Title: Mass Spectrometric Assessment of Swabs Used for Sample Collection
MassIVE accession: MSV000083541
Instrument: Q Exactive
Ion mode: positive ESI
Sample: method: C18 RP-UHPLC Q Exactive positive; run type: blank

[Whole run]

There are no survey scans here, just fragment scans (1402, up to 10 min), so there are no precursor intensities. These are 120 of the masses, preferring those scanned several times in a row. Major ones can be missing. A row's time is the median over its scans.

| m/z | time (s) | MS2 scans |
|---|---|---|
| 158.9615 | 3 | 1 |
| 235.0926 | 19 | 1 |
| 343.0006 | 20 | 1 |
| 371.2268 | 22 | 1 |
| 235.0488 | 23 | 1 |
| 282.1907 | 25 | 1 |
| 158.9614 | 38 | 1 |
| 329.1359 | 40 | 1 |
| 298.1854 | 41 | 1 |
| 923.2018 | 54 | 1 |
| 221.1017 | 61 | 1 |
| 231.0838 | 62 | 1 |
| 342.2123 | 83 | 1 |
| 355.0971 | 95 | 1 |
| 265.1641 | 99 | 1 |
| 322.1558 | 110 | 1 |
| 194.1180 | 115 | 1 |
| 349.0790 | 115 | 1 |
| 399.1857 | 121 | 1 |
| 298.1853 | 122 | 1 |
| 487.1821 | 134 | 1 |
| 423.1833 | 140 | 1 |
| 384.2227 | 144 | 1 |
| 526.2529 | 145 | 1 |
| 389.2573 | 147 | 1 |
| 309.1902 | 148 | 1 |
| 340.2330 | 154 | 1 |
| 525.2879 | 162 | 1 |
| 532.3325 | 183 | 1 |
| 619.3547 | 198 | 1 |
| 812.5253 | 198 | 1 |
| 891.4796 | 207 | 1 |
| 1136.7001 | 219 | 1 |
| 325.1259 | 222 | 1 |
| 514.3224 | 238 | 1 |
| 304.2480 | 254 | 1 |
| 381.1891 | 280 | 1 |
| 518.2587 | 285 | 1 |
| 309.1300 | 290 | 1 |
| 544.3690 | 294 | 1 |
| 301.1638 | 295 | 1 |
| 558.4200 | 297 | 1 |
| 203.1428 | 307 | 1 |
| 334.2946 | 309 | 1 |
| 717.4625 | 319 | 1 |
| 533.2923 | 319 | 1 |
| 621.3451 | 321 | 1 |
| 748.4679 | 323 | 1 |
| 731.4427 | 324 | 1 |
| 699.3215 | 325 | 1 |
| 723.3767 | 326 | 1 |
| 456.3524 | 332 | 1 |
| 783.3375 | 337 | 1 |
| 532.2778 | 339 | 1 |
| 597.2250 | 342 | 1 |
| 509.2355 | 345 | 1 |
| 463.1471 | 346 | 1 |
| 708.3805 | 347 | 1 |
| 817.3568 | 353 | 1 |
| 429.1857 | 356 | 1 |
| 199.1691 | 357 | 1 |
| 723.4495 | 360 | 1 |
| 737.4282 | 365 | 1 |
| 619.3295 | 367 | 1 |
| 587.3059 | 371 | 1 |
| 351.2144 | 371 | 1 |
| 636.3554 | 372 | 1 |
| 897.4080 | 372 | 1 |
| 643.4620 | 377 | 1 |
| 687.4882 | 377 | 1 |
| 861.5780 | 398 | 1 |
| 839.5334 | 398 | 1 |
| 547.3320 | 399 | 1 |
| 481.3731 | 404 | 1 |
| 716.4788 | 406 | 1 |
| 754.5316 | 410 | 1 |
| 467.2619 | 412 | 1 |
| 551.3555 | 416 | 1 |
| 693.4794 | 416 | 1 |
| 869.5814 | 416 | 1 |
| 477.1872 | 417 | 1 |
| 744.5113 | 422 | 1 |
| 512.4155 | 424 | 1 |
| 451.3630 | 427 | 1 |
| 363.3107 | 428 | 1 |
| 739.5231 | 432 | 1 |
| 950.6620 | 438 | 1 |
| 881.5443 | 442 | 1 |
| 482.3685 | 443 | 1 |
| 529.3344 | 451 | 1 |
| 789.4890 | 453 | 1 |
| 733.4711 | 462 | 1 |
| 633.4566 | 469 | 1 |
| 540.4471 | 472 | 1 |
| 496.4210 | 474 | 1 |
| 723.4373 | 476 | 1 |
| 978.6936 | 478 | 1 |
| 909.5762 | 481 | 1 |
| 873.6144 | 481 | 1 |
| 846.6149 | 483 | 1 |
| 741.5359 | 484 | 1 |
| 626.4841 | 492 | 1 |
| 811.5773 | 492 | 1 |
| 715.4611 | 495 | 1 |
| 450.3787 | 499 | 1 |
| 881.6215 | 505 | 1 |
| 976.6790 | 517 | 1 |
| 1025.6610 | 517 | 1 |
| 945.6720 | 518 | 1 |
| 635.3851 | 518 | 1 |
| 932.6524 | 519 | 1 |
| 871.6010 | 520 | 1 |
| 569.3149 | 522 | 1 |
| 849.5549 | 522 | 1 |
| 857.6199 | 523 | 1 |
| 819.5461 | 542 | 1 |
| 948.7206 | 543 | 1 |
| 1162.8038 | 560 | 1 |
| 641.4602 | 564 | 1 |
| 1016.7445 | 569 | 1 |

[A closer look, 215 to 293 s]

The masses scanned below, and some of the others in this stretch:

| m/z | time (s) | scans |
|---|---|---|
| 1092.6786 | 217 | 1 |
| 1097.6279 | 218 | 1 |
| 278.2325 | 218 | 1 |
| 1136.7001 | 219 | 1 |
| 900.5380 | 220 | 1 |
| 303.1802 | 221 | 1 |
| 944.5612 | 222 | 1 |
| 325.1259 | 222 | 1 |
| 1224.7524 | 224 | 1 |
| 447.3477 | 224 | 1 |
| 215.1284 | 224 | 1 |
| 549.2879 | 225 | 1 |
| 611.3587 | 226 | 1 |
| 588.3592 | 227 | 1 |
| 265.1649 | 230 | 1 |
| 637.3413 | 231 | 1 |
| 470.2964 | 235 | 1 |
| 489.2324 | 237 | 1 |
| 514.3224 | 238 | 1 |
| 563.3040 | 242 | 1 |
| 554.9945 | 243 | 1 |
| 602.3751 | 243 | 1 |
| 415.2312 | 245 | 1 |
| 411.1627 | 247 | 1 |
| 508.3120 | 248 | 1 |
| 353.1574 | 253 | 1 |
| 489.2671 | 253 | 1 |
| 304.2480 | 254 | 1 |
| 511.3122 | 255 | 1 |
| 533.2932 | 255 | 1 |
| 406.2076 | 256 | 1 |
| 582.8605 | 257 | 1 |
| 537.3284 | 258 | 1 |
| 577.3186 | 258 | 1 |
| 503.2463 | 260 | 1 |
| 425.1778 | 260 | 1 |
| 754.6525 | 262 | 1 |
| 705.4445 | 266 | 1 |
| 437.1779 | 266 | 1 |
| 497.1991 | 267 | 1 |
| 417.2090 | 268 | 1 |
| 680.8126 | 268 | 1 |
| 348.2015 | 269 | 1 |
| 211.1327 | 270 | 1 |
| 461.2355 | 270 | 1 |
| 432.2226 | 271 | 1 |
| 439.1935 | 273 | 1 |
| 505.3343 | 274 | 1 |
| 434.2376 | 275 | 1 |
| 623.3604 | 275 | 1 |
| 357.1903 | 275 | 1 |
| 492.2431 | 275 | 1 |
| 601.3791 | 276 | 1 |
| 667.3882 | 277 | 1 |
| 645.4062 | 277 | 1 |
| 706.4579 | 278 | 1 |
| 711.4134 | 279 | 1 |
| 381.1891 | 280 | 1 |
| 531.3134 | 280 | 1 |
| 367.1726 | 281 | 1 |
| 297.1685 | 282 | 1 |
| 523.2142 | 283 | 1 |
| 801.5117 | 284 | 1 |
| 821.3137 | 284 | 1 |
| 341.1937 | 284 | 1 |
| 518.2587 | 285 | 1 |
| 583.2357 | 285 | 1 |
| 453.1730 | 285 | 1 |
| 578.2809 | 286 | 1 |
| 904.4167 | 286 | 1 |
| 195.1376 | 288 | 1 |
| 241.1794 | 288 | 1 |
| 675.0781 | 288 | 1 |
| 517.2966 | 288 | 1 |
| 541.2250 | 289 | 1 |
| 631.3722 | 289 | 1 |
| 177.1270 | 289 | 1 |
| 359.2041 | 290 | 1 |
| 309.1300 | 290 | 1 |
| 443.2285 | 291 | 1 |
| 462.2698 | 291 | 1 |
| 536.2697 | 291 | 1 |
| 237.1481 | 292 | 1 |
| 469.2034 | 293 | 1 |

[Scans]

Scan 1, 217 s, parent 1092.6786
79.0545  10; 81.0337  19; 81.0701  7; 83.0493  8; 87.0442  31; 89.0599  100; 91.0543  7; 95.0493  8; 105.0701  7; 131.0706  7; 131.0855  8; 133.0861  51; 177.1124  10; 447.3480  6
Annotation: Small ions: 131.0855 C10H11+, 131.0706 C6H11O3+, 105.0701 C8H9+, 95.0493 C6H7O+, 91.0543 C7H7+, 89.0599 C4H9O2+, 87.0442 C4H7O2+, 83.0493 C5H7O+, 81.0701 C6H9+, 81.0337 C5H5O+, 79.0545 C6H7+.

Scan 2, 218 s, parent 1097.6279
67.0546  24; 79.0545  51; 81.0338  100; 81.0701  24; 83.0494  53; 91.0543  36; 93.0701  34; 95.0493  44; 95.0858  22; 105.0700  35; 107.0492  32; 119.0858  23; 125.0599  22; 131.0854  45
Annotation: Small ions: 131.0854 C10H11+, 125.0599 C7H9O2+, 119.0858 C9H11+, 107.0492 C7H7O+, 105.0700 C8H9+, 95.0858 C7H11+, 95.0493 C6H7O+, 93.0701 C7H9+, 91.0543 C7H7+, 83.0494 C5H7O+, 81.0701 C6H9+, 81.0338 C5H5O+, 79.0545 C6H7+, 67.0546 C5H7+.

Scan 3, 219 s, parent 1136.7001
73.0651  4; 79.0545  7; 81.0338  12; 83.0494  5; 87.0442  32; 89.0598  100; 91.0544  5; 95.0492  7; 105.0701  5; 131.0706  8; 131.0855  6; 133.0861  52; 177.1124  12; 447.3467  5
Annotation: Tentative composition C50H106NO26+.
Chance of each structure for C50H102O26 [M+NH4]+: OCCOCCOCCOCCOCCOCCOCCOCCOCCOCCOCCOCCOCCOCCOCCOCCOCCOCCOCCOCCOCCOCCOCCOCCOCCO 0.24; other 0.76
Peak formulas, by exact mass: 73.0651 = C4H9O+; 79.0545 = C6H7+; 81.0338 = C5H5O+; 83.0494 = C5H7O+; 87.0442 = C4H7O2+; 89.0598 = C4H9O2+; 91.0544 = C7H7+; 95.0492 = C6H7O+; 105.0701 = C8H9+; 131.0706 = C6H11O3+; 131.0855 = C10H11+; 447.3467 = C28H47O4+

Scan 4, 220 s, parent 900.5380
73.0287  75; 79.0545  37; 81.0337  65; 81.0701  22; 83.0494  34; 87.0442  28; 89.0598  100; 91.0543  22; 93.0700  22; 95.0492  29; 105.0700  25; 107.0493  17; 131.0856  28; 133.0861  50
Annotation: Small ions: 131.0856 C10H11+, 107.0493 C7H7O+, 105.0700 C8H9+, 95.0492 C6H7O+, 93.0700 C7H9+, 91.0543 C7H7+, 89.0598 C4H9O2+, 87.0442 C4H7O2+, 83.0494 C5H7O+, 81.0701 C6H9+, 81.0337 C5H5O+, 79.0545 C6H7+, 73.0287 C3H5O2+.

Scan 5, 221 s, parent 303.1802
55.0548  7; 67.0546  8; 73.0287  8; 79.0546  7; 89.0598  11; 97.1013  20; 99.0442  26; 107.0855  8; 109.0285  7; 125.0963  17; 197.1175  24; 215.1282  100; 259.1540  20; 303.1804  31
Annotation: C15H27O6+; most likely C15H26O6 as [M+H]+. No structure assigned.
Chance of each structure for C15H26O6 [M+H]+: O=C1CCCCCCCC(=O)OCCOCCOCCO1 (in silico) 0.17; other 0.83
Peak formulas, by exact mass: 55.0548 = C4H7+; 67.0546 = C5H7+; 73.0287 = C3H5O2+; 79.0546 = C6H7+; 89.0598 = C4H9O2+; 97.1013 = C7H13+; 99.0442 = C5H7O2+; 107.0855 = C8H11+; 109.0285 = C6H5O2+; 125.0963 = C8H13O+; 197.1175 = C11H17O3+; 215.1282 = C11H19O4+ (C4H8O2 lost); 259.1540 = C13H23O5+ (C2H4O lost); 303.1804 = C15H27O6+ precursor

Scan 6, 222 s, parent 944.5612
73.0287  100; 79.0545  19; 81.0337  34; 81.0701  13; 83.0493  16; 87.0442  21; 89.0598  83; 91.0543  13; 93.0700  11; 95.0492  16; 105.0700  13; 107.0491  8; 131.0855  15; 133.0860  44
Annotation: Small ions: 131.0855 C10H11+, 107.0491 C7H7O+, 105.0700 C8H9+, 95.0492 C6H7O+, 93.0700 C7H9+, 91.0543 C7H7+, 89.0598 C4H9O2+, 87.0442 C4H7O2+, 83.0493 C5H7O+, 81.0701 C6H9+, 81.0337 C5H5O+, 79.0545 C6H7+, 73.0287 C3H5O2+.

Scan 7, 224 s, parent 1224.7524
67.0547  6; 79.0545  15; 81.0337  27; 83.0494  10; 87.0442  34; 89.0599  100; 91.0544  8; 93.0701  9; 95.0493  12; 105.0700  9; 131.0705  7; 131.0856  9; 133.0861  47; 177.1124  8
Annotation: Small ions: 131.0856 C10H11+, 131.0705 C6H11O3+, 105.0700 C8H9+, 95.0493 C6H7O+, 93.0701 C7H9+, 91.0544 C7H7+, 89.0599 C4H9O2+, 87.0442 C4H7O2+, 83.0494 C5H7O+, 81.0337 C5H5O+, 79.0545 C6H7+, 67.0547 C5H7+.

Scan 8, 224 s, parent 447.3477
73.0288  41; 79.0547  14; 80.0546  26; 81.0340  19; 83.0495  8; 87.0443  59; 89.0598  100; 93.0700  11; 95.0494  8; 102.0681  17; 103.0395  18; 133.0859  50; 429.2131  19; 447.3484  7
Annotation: Small ions: 103.0395 C4H7O3+, 95.0494 C6H7O+, 93.0700 C7H9+, 89.0598 C4H9O2+, 87.0443 C4H7O2+, 83.0495 C5H7O+, 81.0340 C5H5O+, 79.0547 C6H7+, 73.0288 C3H5O2+.

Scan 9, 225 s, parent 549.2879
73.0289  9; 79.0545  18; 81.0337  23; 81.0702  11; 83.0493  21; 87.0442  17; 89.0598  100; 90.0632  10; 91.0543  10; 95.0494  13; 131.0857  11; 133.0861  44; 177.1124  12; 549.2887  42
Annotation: Tentatively O=C(CCCCCCC(=O)OCCOCCOCCOCCO)OCCOCCOCCOCCO (C24H46O12, [M+Na]+). This ion alone may not settle the call.
Peak formulas, by exact mass: 73.0289 = C3H5O2+; 79.0545 = C6H7+; 81.0337 = C5H5O+; 81.0702 = C6H9+; 83.0493 = C5H7O+; 87.0442 = C4H7O2+; 89.0598 = C4H9O2+; 91.0543 = C7H7+; 95.0494 = C6H7O+; 131.0857 = C10H11+; 549.2887 = C24H46NaO12+ precursor

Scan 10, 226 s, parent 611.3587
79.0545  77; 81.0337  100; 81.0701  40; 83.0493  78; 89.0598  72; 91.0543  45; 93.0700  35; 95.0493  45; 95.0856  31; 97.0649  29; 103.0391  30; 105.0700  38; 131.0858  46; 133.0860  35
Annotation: Formula candidates: C36H51O8+ 0.60. Top candidate: [M+H]+ of C36H50O8. Assuming C36H51O8+: fragment formulas: 131.0858 C10H11+, 105.0700 C8H9+, 103.0391 C4H7O3+, 97.0649 C6H9O+, 95.0856 C7H11+, 95.0493 C6H7O+, 93.0700 C7H9+, 91.0543 C7H7+, 83.0493 C5H7O+, 81.0701 C6H9+, 81.0337 C5H5O+, 79.0545 C6H7+.

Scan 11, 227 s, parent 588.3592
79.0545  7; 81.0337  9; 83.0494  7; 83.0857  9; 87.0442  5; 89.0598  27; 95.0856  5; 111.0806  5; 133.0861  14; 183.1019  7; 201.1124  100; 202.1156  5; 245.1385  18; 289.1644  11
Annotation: C26H54NO13+; most likely C26H50O13 as [M+NH4]+. No structure assigned. Class: Fatty Acyls.
Chance of each structure for C26H50O13 [M+NH4]+: O=C(CCCCCCC(=O)OCCOCCOCCOCCOCCO)OCCOCCOCCOCCO (in silico) 0.19; other 0.81
Peak formulas, by exact mass: 79.0545 = C6H7+; 81.0337 = C5H5O+; 83.0494 = C5H7O+; 83.0857 = C6H11+; 87.0442 = C4H7O2+; 89.0598 = C4H9O2+; 95.0856 = C7H11+; 111.0806 = C7H11O+; 183.1019 = C10H15O3+; 201.1124 = C10H17O4+; 245.1385 = C12H21O5+; 289.1644 = C14H25O6+

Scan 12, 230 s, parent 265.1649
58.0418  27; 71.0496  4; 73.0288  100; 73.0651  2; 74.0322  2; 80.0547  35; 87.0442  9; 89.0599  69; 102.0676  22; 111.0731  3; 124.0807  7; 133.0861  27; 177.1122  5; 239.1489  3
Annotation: Tentatively 18-Crown-6, C1COCCOCCOCCOCCOCCO1 (C12H24O6, [M+H]+).
Chance of each structure for C12H24O6 [M+H]+: 18-Crown-6, C1COCCOCCOCCOCCOCCO1 0.52; other 0.48
Peak formulas, by exact mass: 73.0288 = C3H5O2+; 87.0442 = C4H7O2+; 89.0599 = C4H9O2+

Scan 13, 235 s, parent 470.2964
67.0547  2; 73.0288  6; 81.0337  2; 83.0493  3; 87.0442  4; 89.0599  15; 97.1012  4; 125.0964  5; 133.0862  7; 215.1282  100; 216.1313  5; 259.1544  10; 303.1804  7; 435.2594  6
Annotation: C21H44NO10+; most likely C21H40O10 as [M+NH4]+. No structure assigned.
Chance of each structure for C21H40O10 [M+NH4]+: O=C(O)CCCCCCCC(=O)OCCOCCOCCOCCOCCOCCO (in silico) 0.19; other 0.81
Peak formulas, by exact mass: 73.0288 = C3H5O2+; 89.0599 = C4H9O2+; 97.1012 = C7H13+; 125.0964 = C8H13O+; 215.1282 = C11H19O4+; 435.2594 = C21H39O9+ (H2O + NH3 lost)

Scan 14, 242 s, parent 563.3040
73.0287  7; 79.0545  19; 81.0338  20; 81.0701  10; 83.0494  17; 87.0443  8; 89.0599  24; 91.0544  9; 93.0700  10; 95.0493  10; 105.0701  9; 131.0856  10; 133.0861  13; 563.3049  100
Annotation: C25H48NaO12+; most likely C25H48O12 as [M+Na]+. No structure assigned. This ion alone may not settle the call.
Peak formulas, by exact mass: 73.0287 = C3H5O2+; 79.0545 = C6H7+; 81.0338 = C5H5O+; 81.0701 = C6H9+; 83.0494 = C5H7O+; 87.0443 = C4H7O2+; 89.0599 = C4H9O2+; 91.0544 = C7H7+; 93.0700 = C7H9+; 95.0493 = C6H7O+; 105.0701 = C8H9+; 131.0856 = C10H11+; 563.3049 = C25H48NaO12+ precursor

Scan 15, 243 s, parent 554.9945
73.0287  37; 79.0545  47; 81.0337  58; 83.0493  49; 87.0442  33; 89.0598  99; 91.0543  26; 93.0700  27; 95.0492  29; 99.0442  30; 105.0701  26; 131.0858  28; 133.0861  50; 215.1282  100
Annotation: Small ions: 131.0858 C10H11+, 105.0701 C8H9+, 99.0442 C5H7O2+, 95.0492 C6H7O+, 93.0700 C7H9+, 91.0543 C7H7+, 89.0598 C4H9O2+, 87.0442 C4H7O2+, 83.0493 C5H7O+, 81.0337 C5H5O+, 79.0545 C6H7+, 73.0287 C3H5O2+.

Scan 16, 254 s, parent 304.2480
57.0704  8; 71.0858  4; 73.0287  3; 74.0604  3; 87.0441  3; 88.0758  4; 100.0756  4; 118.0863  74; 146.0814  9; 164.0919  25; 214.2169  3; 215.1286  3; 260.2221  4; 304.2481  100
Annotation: Level 3: related to the [M+H]+ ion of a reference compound, CCCCCCCCC(C)NC(C(=O)O)C(C)O, with +C2H4O (+44.0262 Da). Likely C16H33NO4, observed as [M+H]+. The formula is firmer than the structure.
Peak formulas, by exact mass: 57.0704 = C4H9+; 71.0858 = C5H11+; 74.0604 = C3H8NO+; 100.0756 = C5H10NO+; 118.0863 = C5H12NO2+; 146.0814 = C6H12NO3+; 164.0919 = C6H14NO4+; 214.2169 = C13H28NO+ (C3H6O3 lost); 260.2221 = C14H30NO3+ (C2H4O lost); 304.2481 = C16H34NO4+ precursor

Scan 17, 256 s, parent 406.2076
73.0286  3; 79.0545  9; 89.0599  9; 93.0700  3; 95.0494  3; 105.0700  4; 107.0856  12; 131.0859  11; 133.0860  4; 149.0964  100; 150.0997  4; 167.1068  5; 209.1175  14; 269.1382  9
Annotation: C18H32NO9+; most likely C18H28O9 as [M+NH4]+. No structure assigned.
Chance of each structure for C18H28O9 [M+NH4]+: CC(=O)OCC(OC(C)=O)C1(C)CCC(C(C)(COC(C)=O)OC(C)=O)O1 0.11; other 0.89
Peak formulas, by exact mass: 79.0545 = C6H7+; 89.0599 = C4H9O2+; 107.0856 = C8H11+; 131.0859 = C10H11+; 149.0964 = C10H13O+; 167.1068 = C10H15O2+; 209.1175 = C12H17O3+; 269.1382 = C14H21O5+

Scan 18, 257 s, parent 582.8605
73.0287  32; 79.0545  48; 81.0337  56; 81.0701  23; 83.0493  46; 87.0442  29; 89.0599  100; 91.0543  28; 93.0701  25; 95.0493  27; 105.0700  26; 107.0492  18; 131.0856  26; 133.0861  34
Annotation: Small ions: 131.0856 C10H11+, 107.0492 C7H7O+, 105.0700 C8H9+, 95.0493 C6H7O+, 93.0701 C7H9+, 91.0543 C7H7+, 89.0599 C4H9O2+, 87.0442 C4H7O2+, 83.0493 C5H7O+, 81.0701 C6H9+, 81.0337 C5H5O+, 79.0545 C6H7+, 73.0287 C3H5O2+.

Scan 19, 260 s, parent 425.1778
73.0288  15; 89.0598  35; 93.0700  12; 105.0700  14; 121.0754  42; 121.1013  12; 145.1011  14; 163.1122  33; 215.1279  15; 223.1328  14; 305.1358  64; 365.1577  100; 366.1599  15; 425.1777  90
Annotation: C19H30NaO9+; most likely C19H30O9 as [M+Na]+. No structure assigned.
Peak formulas, by exact mass: 73.0288 = C3H5O2+; 89.0598 = C4H9O2+; 93.0700 = C7H9+; 105.0700 = C8H9+; 121.1013 = C9H13+; 145.1011 = C11H13+; 163.1122 = C11H15O+; 215.1279 = C11H19O4+; 223.1328 = C13H19O3+; 305.1358 = C15H22NaO5+; 365.1577 = C17H26NaO7+ (C2H4O2 lost); 425.1777 = C19H30NaO9+ precursor

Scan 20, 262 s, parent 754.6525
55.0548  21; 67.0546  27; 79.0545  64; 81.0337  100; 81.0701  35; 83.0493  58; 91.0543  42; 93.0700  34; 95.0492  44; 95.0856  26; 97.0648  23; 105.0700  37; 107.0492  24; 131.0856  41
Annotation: Small ions: 131.0856 C10H11+, 107.0492 C7H7O+, 105.0700 C8H9+, 97.0648 C6H9O+, 95.0856 C7H11+, 95.0492 C6H7O+, 93.0700 C7H9+, 91.0543 C7H7+, 83.0493 C5H7O+, 81.0701 C6H9+, 81.0337 C5H5O+, 79.0545 C6H7+, 67.0546 C5H7+, 55.0548 C4H7+. Formula candidates: C45H88NO7+ 0.40; C52H84NO2+ 0.16.

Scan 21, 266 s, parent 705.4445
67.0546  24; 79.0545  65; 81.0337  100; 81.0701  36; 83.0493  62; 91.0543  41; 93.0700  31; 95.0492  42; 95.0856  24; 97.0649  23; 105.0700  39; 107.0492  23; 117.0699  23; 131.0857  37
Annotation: Small ions: 131.0857 C10H11+, 117.0699 C9H9+, 107.0492 C7H7O+, 105.0700 C8H9+, 97.0649 C6H9O+, 95.0856 C7H11+, 95.0492 C6H7O+, 93.0700 C7H9+, 91.0543 C7H7+, 83.0493 C5H7O+, 81.0701 C6H9+, 81.0337 C5H5O+, 79.0545 C6H7+, 67.0546 C5H7+. Formula candidates: C36H65O13+ 0.12.

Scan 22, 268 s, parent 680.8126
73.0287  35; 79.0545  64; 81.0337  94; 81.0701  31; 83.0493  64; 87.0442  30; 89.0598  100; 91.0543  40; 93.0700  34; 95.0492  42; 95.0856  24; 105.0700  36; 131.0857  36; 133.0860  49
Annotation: Small ions: 131.0857 C10H11+, 105.0700 C8H9+, 95.0856 C7H11+, 95.0492 C6H7O+, 93.0700 C7H9+, 91.0543 C7H7+, 89.0598 C4H9O2+, 87.0442 C4H7O2+, 83.0493 C5H7O+, 81.0701 C6H9+, 81.0337 C5H5O+, 79.0545 C6H7+, 73.0287 C3H5O2+.

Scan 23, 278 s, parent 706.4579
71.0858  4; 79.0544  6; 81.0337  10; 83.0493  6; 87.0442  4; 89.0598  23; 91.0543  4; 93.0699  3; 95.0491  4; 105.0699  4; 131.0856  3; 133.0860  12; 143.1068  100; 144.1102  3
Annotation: C32H68NO15+; most likely C32H64O15 as [M+NH4]+. No structure assigned.
Chance of each structure for C32H64O15 [M+NH4]+: CCCCCC(=O)OCCOCCOCCOCCOCCOCCOCCOCCOCCOCCOCCOCCOCCO (in silico) 0.18; other 0.82
Peak formulas, by exact mass: 79.0544 = C6H7+; 81.0337 = C5H5O+; 83.0493 = C5H7O+; 89.0598 = C4H9O2+; 91.0543 = C7H7+; 95.0491 = C6H7O+; 143.1068 = C8H15O2+

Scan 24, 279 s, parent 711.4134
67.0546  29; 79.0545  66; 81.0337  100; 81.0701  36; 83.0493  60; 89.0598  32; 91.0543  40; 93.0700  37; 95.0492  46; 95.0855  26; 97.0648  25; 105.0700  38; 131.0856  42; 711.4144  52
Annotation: Appears at about the same time as scan 23, and the two masses fit one molecule, C32H64O15, as [M+NH4]+ there and [M+Na]+ here. The ion is then C32H64NaO15+.
Peak formulas, by exact mass: 67.0546 = C5H7+; 79.0545 = C6H7+; 81.0337 = C5H5O+; 81.0701 = C6H9+; 83.0493 = C5H7O+; 89.0598 = C4H9O2+; 91.0543 = C7H7+; 93.0700 = C7H9+; 95.0492 = C6H7O+; 95.0855 = C7H11+; 97.0648 = C6H9O+; 105.0700 = C8H9+; 131.0856 = C10H11+; 711.4144 = C32H64NaO15+ precursor

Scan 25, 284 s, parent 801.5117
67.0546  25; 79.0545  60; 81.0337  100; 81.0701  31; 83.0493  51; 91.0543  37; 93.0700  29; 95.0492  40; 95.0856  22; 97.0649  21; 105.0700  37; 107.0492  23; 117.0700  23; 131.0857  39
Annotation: Small ions: 131.0857 C10H11+, 117.0700 C9H9+, 107.0492 C7H7O+, 105.0700 C8H9+, 97.0649 C6H9O+, 95.0856 C7H11+, 95.0492 C6H7O+, 93.0700 C7H9+, 91.0543 C7H7+, 83.0493 C5H7O+, 81.0701 C6H9+, 81.0337 C5H5O+, 79.0545 C6H7+, 67.0546 C5H7+.

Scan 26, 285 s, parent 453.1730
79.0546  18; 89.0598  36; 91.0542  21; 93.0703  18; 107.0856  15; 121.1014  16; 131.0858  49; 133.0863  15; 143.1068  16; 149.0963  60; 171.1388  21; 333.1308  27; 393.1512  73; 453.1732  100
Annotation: C20H30NaO10+; most likely C20H30O10 as [M+Na]+. No structure assigned. Class: Carboxylic acids and derivatives.
Chance of each structure for C20H30O10 [M+Na]+: CC(=O)OC(C)CC(CC(CC1CC(OC(C)=O)CC(=O)O1)OC(C)=O)OC(C)=O 0.24; CC(=O)OCC1C(COC(C)=O)C(COC(C)=O)C(COC(C)=O)C1COC(C)=O 0.08; other 0.68
Peak formulas, by exact mass: 79.0546 = C6H7+; 89.0598 = C4H9O2+; 91.0542 = C7H7+; 93.0703 = C7H9+; 107.0856 = C8H11+; 121.1014 = C9H13+; 131.0858 = C10H11+; 143.1068 = C8H15O2+; 149.0963 = C10H13O+; 171.1388 = C10H19O2+; 333.1308 = C16H22NaO6+; 393.1512 = C18H26NaO8+ (C2H4O2 lost); 453.1732 = C20H30NaO10+ precursor

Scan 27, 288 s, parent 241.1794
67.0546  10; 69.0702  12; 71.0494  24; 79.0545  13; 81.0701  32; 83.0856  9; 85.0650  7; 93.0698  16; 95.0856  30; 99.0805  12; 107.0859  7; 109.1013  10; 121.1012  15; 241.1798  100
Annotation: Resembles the [M+H-H2O]+ spectrum of FA 18:1;O2 (m/z 297.2424); the precursor differs by -C4H8. That gives C14H25O3+. The scaffold is a hypothesis.
Peak formulas, by exact mass: 67.0546 = C5H7+; 69.0702 = C5H9+; 71.0494 = C4H7O+; 79.0545 = C6H7+; 81.0701 = C6H9+; 83.0856 = C6H11+; 85.0650 = C5H9O+; 93.0698 = C7H9+; 95.0856 = C7H11+; 107.0859 = C8H11+; 109.1013 = C8H13+; 121.1012 = C9H13+; 241.1798 = C14H25O3+ precursor

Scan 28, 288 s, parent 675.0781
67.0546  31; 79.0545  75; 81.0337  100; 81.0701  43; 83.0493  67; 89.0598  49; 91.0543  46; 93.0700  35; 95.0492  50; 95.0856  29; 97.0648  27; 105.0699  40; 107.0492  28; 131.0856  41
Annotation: Small ions: 131.0856 C10H11+, 107.0492 C7H7O+, 105.0699 C8H9+, 97.0648 C6H9O+, 95.0856 C7H11+, 95.0492 C6H7O+, 93.0700 C7H9+, 91.0543 C7H7+, 89.0598 C4H9O2+, 83.0493 C5H7O+, 81.0701 C6H9+, 81.0337 C5H5O+, 79.0545 C6H7+, 67.0546 C5H7+. Formula candidates: C24H23N2O21+ 0.11.

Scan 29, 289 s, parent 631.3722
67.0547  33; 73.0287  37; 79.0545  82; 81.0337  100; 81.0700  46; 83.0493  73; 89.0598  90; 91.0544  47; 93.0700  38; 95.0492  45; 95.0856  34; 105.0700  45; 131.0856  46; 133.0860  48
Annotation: Small ions: 131.0856 C10H11+, 105.0700 C8H9+, 95.0856 C7H11+, 95.0492 C6H7O+, 93.0700 C7H9+, 91.0544 C7H7+, 89.0598 C4H9O2+, 83.0493 C5H7O+, 81.0700 C6H9+, 81.0337 C5H5O+, 79.0545 C6H7+, 73.0287 C3H5O2+, 67.0547 C5H7+.

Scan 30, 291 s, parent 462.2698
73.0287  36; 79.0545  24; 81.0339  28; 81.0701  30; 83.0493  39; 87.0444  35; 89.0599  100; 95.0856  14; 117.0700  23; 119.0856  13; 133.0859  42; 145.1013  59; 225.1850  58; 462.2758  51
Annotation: Formula candidates: C22H40NO9+ 0.84. Assuming C22H40NO9+: fragments: 225.1850 C14H25O2+, 145.1013 C11H13+, 119.0856 C9H11+, 117.0700 C9H9+, 95.0856 C7H11+, 89.0599 C4H9O2+, 87.0444 C4H7O2+, 83.0493 C5H7O+, 81.0701 C6H9+, 81.0339 C5H5O+, 79.0545 C6H7+, 73.0287 C3H5O2+.

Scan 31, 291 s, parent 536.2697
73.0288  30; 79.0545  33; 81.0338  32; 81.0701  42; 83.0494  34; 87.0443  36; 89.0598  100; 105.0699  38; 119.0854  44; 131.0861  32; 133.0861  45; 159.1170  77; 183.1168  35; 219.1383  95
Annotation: C24H42NO12+; most likely C24H38O12 as [M+NH4]+. No structure assigned.
Peak formulas, by exact mass: 73.0288 = C3H5O2+; 79.0545 = C6H7+; 81.0338 = C5H5O+; 81.0701 = C6H9+; 83.0494 = C5H7O+; 87.0443 = C4H7O2+; 89.0598 = C4H9O2+; 105.0699 = C8H9+; 119.0854 = C9H11+; 131.0861 = C10H11+; 159.1170 = C12H15+; 183.1168 = C14H15+; 219.1383 = C14H19O2+

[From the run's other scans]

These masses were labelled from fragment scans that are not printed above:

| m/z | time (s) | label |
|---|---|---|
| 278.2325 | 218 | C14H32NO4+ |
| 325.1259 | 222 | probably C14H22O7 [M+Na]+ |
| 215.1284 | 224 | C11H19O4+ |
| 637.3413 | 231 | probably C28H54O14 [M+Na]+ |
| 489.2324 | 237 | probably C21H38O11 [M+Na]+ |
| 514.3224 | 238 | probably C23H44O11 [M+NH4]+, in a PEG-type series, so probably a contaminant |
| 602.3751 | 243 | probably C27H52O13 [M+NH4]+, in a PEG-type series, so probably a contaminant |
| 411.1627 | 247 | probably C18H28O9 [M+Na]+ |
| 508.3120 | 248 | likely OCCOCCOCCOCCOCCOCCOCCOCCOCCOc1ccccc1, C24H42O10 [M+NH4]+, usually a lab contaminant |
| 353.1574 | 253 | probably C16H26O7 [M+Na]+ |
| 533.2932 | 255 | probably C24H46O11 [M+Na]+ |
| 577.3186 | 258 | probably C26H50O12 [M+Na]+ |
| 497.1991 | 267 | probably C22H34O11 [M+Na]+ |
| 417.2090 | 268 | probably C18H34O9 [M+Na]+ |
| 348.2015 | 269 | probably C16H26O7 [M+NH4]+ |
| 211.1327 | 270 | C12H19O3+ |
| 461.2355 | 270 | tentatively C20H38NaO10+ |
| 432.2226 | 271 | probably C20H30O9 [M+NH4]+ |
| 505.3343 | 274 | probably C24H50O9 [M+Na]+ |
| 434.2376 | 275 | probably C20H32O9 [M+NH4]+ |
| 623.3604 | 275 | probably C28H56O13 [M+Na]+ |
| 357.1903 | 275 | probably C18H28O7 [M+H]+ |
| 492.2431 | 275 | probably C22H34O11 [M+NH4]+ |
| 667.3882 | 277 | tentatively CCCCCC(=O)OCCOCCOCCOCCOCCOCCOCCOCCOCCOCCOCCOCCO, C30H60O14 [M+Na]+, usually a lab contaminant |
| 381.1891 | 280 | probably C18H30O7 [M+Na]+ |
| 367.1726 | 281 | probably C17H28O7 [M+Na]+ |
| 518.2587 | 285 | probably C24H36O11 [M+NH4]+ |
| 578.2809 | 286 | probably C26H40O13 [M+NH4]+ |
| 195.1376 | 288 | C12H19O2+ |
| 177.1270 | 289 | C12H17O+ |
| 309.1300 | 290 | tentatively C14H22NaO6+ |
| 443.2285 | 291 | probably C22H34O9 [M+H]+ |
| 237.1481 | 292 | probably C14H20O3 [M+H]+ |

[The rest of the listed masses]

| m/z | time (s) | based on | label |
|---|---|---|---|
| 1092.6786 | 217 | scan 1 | unassigned |
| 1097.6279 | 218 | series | probably a PEG-type polymer or detergent, one of a series with steps of C2H4O |
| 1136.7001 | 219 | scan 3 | tentatively C50H106NO26+ |
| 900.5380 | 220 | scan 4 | unassigned |
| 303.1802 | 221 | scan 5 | probably C15H26O6 [M+H]+ |
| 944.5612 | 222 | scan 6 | unassigned |
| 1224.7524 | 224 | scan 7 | unassigned |
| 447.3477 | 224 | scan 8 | unassigned |
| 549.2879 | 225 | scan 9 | tentatively O=C(CCCCCCC(=O)OCCOCCOCCOCCO)OCCOCCOCCOCCO, C24H46O12 [M+Na]+, usually a lab contaminant |
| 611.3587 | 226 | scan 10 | unassigned |
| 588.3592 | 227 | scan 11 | probably C26H50O13 [M+NH4]+ |
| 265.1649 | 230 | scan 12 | tentatively 18-Crown-6, C12H24O6 [M+H]+, usually a lab contaminant |
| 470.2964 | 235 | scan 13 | probably C21H40O10 [M+NH4]+, in a PEG-type series, so probably a contaminant |
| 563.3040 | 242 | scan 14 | probably C25H48O12 [M+Na]+ |
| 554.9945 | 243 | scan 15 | unassigned |
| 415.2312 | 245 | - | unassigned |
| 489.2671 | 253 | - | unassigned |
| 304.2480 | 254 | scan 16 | probably C16H33NO4 [M+H]+ |
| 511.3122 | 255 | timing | probably [M+H]+ of the molecule that gives 533.2932 (C24H46O11) |
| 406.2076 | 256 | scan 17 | probably C18H28O9 [M+NH4]+ |
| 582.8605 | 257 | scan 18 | unassigned |
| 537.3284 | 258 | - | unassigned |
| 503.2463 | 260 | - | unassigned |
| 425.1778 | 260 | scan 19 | probably C19H30O9 [M+Na]+ |
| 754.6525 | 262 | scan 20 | unassigned |
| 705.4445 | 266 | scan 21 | unassigned |
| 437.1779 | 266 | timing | probably [M+Na]+ of the molecule that gives 432.2226 (C20H30O9) |
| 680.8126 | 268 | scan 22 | unassigned |
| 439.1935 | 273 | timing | probably [M+Na]+ of the molecule that gives 434.2376 (C20H32O9) |
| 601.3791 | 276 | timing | probably [M+H]+ of the molecule that gives 623.3604 (C28H56O13) |
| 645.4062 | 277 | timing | probably [M+H]+ of the molecule that gives 667.3882 (C30H60O14), usually a lab contaminant |
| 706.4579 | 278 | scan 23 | probably C32H64O15 [M+NH4]+ |
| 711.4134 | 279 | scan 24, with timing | probably [M+Na]+ of the molecule that gives 706.4579 (C32H64O15) |
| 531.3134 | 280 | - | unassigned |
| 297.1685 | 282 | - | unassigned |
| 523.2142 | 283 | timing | probably [M+Na]+ of the molecule that gives 518.2587 (C24H36O11) |
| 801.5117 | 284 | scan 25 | unassigned |
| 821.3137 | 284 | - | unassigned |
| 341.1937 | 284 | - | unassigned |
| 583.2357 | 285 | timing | probably [M+Na]+ of the molecule that gives 578.2809 (C26H40O13) |
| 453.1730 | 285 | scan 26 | probably C20H30O10 [M+Na]+ |
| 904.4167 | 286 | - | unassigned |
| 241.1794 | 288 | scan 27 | C14H25O3+ |
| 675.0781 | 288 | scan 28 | unassigned |
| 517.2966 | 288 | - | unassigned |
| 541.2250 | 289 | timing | probably [M+Na]+ of the molecule that gives 536.2697 (C24H38O12) |
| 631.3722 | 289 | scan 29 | unassigned |
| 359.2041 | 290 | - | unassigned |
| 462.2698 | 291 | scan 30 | unassigned |
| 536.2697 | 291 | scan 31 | probably C24H38O12 [M+NH4]+ |
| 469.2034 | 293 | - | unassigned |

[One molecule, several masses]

- At 255 s, 2 masses probably come from one molecule, C24H46O11: 533.2932 [M+Na]+ and 511.3122 [M+H]+.
- At 271 s, 2 masses probably come from one molecule, C20H30O9: 432.2226 [M+NH4]+ and 437.1779 [M+Na]+.
- At 275 s, 2 masses probably come from one molecule, C20H32O9: 434.2376 [M+NH4]+ and 439.1935 [M+Na]+.
- At 275 s, 2 masses probably come from one molecule, C28H56O13: 623.3604 [M+Na]+ and 601.3791 [M+H]+.
- At 277 s, 2 masses probably come from one molecule, tentatively CCCCCC(=O)OCCOCCOCCOCCOCCOCCOCCOCCOCCOCCOCCOCCO (C30H60O14), usually a lab contaminant: 667.3882 [M+Na]+ and 645.4062 [M+H]+.
- At 278 s, 2 masses probably come from one molecule, C32H64O15: 706.4579 [M+NH4]+ and 711.4134 [M+Na]+.
- At 285 s, 2 masses probably come from one molecule, C24H36O11: 518.2587 [M+NH4]+ and 523.2142 [M+Na]+.
- At 286 s, 2 masses probably come from one molecule, C26H40O13: 578.2809 [M+NH4]+ and 583.2357 [M+Na]+.
- At 291 s, 2 masses probably come from one molecule, C24H38O12: 536.2697 [M+NH4]+ and 541.2250 [M+Na]+.